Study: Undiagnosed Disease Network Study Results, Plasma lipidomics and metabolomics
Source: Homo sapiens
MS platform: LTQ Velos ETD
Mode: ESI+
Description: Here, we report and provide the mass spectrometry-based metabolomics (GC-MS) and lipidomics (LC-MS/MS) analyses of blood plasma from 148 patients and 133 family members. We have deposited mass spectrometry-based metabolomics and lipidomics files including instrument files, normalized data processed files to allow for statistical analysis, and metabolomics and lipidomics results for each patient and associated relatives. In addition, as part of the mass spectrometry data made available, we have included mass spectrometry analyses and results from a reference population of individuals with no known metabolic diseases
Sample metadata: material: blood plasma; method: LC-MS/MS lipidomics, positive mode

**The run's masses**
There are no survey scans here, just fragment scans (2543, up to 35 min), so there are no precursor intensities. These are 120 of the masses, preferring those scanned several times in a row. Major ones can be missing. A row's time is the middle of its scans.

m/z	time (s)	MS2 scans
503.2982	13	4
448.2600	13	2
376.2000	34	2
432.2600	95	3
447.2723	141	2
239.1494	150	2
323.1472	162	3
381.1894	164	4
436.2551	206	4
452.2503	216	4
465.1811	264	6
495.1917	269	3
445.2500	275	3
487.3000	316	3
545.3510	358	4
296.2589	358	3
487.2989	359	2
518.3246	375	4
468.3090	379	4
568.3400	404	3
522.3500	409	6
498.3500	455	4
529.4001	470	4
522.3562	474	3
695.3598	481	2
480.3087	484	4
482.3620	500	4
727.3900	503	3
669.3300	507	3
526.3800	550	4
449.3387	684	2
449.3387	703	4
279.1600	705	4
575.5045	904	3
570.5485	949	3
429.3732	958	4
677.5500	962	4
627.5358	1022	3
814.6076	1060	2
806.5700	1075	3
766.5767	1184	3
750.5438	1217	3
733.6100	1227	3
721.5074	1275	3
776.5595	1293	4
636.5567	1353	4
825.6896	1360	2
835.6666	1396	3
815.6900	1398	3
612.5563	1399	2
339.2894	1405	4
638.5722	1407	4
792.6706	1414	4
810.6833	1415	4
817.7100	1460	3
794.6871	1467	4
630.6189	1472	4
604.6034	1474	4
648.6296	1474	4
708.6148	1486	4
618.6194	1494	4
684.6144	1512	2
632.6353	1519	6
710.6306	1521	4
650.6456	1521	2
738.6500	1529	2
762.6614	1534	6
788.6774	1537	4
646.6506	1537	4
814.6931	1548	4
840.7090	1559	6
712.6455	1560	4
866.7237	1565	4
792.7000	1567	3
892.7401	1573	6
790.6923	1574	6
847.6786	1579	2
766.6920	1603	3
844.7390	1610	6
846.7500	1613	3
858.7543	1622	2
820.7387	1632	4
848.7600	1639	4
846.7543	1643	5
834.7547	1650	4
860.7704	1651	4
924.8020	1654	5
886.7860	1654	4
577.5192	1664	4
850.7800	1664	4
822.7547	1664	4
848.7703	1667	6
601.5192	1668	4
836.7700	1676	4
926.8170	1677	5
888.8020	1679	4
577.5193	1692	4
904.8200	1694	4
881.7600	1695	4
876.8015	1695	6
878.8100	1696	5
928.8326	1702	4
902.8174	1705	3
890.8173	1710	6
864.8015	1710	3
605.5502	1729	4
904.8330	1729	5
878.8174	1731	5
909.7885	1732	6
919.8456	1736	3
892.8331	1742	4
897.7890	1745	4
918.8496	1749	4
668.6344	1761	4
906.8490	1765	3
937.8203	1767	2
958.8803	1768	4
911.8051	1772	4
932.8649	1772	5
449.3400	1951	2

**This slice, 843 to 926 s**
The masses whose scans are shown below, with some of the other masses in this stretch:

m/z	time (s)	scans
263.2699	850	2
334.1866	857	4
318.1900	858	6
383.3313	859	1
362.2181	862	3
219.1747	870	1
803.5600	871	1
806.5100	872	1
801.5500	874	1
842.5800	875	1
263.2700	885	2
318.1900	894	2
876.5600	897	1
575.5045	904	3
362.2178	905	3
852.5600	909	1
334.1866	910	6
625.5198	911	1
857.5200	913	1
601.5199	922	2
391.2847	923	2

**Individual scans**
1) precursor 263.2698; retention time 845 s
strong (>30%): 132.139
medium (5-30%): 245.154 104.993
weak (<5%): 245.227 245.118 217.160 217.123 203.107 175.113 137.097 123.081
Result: Best ion formula, uncertain: C14H35N2O2+.
Annotated peaks:
132.139: C7H18NO+

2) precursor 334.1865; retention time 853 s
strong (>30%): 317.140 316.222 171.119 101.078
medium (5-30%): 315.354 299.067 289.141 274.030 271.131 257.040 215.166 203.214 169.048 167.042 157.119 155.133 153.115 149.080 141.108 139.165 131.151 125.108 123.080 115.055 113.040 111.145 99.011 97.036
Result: Low-mass fragments fit 125.108 C7H13N2+.

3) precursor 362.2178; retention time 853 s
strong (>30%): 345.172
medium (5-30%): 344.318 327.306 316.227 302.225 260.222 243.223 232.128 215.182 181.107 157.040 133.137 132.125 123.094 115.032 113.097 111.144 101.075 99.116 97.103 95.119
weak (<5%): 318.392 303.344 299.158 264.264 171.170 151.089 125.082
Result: The ion is C17H32NO7+. A better scan would help confirm this.

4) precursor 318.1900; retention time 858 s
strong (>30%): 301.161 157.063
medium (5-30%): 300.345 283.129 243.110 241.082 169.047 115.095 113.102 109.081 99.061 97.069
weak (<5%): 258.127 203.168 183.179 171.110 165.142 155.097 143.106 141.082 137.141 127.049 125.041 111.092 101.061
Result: Best ion formula, uncertain: C15H28NO6+. A better scan would help confirm this.

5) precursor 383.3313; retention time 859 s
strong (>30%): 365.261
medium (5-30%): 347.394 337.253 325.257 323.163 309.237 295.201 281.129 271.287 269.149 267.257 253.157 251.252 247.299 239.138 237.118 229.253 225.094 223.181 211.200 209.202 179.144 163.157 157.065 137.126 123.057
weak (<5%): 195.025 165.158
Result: Best ion formula, uncertain: C27H43O+. A better scan would help confirm this.

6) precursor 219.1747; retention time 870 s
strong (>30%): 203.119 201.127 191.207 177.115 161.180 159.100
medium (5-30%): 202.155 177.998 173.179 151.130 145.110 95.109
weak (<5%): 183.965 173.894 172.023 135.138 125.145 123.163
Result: Best ion formula, uncertain: C15H23O+. A better scan would help confirm this. Some main peaks are unassigned, so the spectrum may be mixed.

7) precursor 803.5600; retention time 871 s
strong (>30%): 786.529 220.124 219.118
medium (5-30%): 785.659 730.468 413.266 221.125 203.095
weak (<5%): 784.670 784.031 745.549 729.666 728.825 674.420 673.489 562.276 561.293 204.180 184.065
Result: [M+NH4]+ of C48H69N3O6; a weak lead is Irganox 3114, CC(C)(C)c1cc(Cn2c(=O)n(Cc3cc(C(C)(C)C)c(O)c(C(C)(C)C)c3)c(=O)n(Cc3cc(C(C)(C)C)c(O)c(C(C)(C)C)c3)c2=O)cc(C(C)(C)C)c1O or something close to it. The selected precursor is its M+2 isotope peak.

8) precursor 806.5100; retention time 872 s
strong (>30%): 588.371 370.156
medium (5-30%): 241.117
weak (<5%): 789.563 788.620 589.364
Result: Likely formula C48H69N3O6 ([M+Na]+, ion C48H69N3NaO6+). A better scan would help confirm this.
Annotated peaks:
588.371: C37H50NO5+
241.117: C9H18N2NaO4+

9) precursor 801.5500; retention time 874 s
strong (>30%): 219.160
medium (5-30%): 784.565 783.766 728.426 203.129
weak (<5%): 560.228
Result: [M+NH4]+ of C48H69N3O6; a weak lead is Irganox 3114, CC(C)(C)c1cc(Cn2c(=O)n(Cc3cc(C(C)(C)C)c(O)c(C(C)(C)C)c3)c(=O)n(Cc3cc(C(C)(C)C)c(O)c(C(C)(C)C)c3)c2=O)cc(C(C)(C)C)c1O or something close to it. A better scan would help confirm this.
Possible structures for C48H69N3O6 [M+NH4]+ (probability):
Irganox 3114, CC(C)(C)c1cc(Cn2c(=O)n(Cc3cc(C(C)(C)C)c(O)c(C(C)(C)C)c3)c(=O)n(Cc3cc(C(C)(C)C)c(O)c(C(C)(C)C)c3)c2=O)cc(C(C)(C)C)c1O, p=0.28
none of these, p=0.72
Annotated peaks:
203.129: C11H15N4+

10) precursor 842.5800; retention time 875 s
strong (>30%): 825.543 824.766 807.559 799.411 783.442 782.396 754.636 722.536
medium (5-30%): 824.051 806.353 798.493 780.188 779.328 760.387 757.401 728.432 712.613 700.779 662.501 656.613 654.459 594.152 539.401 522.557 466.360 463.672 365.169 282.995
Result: Best ion formula, uncertain: C50H76N5O6+. This ion alone may not settle the call.

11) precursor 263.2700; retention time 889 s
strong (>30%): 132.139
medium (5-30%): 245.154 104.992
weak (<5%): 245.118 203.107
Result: Best ion formula, uncertain: C14H35N2O2+.
Annotated peaks:
132.139: C7H18NO+

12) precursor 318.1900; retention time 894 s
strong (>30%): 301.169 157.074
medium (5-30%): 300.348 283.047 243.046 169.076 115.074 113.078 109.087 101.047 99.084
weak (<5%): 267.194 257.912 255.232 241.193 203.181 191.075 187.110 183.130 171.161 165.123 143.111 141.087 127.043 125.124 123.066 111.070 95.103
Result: The ion is C15H28NO6+. A better scan would help confirm this. Some main peaks are unassigned, so the spectrum may be mixed.

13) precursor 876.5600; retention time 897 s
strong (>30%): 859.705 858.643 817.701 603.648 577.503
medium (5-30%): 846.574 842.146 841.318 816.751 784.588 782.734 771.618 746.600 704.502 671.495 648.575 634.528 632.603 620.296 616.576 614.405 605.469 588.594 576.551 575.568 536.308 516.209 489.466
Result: Tentatively the lipid PI 36:4 (C45H79O13P, [M+NH4]+).

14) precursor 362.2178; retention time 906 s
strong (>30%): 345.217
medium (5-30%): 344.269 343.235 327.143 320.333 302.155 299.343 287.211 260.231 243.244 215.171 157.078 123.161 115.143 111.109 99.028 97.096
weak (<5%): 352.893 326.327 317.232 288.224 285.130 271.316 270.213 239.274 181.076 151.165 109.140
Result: The ion is C17H32NO7+. A better scan would help confirm this.

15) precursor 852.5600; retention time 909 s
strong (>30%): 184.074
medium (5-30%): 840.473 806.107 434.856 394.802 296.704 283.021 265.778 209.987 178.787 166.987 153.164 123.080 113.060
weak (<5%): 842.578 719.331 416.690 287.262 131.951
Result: Best ion formula, uncertain: C43H83NO13P+. This ion alone may not settle the call.
Annotated peaks:
283.021: C8H12O9P+
184.074: C5H15NO4P+
153.164: C11H21+
123.080: C8H11O+
113.060: C6H9O2+

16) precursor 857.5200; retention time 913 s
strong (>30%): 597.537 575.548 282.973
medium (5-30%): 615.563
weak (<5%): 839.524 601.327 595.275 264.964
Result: Probably PI 34:2, C43H79O13P, as [M+Na]+. A better scan would help confirm this.

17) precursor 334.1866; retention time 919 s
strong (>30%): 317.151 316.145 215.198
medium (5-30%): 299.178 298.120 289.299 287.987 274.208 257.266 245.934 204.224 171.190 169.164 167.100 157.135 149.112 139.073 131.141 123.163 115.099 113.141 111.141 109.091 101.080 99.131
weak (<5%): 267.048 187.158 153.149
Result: Best ion formula, uncertain: C15H28NO7+. A better scan would help confirm this.

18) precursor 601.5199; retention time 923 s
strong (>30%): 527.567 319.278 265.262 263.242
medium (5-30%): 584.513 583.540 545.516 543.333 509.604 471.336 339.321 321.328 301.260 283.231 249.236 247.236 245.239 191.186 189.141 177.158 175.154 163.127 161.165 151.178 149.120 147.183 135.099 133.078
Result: Best ion formula, uncertain: C39H69O4+.

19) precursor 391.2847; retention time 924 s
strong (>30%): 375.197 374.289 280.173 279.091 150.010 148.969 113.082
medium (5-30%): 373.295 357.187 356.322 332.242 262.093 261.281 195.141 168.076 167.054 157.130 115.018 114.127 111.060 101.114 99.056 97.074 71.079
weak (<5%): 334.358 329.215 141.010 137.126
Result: The ion is C24H39O4+. A better scan would help confirm this. Some main peaks are unassigned, so the spectrum may be mixed.

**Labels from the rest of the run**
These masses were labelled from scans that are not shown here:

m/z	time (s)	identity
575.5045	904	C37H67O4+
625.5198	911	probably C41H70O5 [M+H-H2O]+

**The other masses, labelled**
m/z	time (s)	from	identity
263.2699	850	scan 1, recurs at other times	tentatively C14H35N2O2+ (perhaps background, or a peak's tail)
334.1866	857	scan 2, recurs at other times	unassigned (perhaps background, or a peak's tail)
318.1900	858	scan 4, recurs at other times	tentatively C15H28NO6+ (perhaps background, or a peak's tail)
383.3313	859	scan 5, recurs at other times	tentatively C27H43O+ (perhaps background, or a peak's tail)
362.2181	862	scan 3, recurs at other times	probably C17H32NO7+ (perhaps background, or a peak's tail)
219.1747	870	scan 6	tentatively C15H23O+ (the spectrum may be mixed)
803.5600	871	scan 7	perhaps an isotope peak of C48H73N4O6+
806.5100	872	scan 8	probably C48H69N3O6 [M+Na]+
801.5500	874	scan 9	tentatively Irganox 3114 or an isomer, C48H69N3O6 [M+NH4]+, usually a lab contaminant
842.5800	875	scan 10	tentatively C50H76N5O6+
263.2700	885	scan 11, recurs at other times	tentatively C14H35N2O2+ (perhaps background, or a peak's tail)
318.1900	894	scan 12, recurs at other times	probably C15H28NO6+ (the spectrum may be mixed) (perhaps background, or a peak's tail)
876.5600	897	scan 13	tentatively PI 36:4, C45H79O13P [M+NH4]+
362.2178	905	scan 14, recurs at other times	probably C17H32NO7+ (perhaps background, or a peak's tail)
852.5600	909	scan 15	tentatively C43H83NO13P+
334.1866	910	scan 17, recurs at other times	tentatively C15H28NO7+ (perhaps background, or a peak's tail)
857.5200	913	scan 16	likely PI 34:2, C43H79O13P [M+Na]+
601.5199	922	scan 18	tentatively C39H69O4+
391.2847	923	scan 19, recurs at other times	probably C24H39O4+ (the spectrum may be mixed) (perhaps background, or a peak's tail)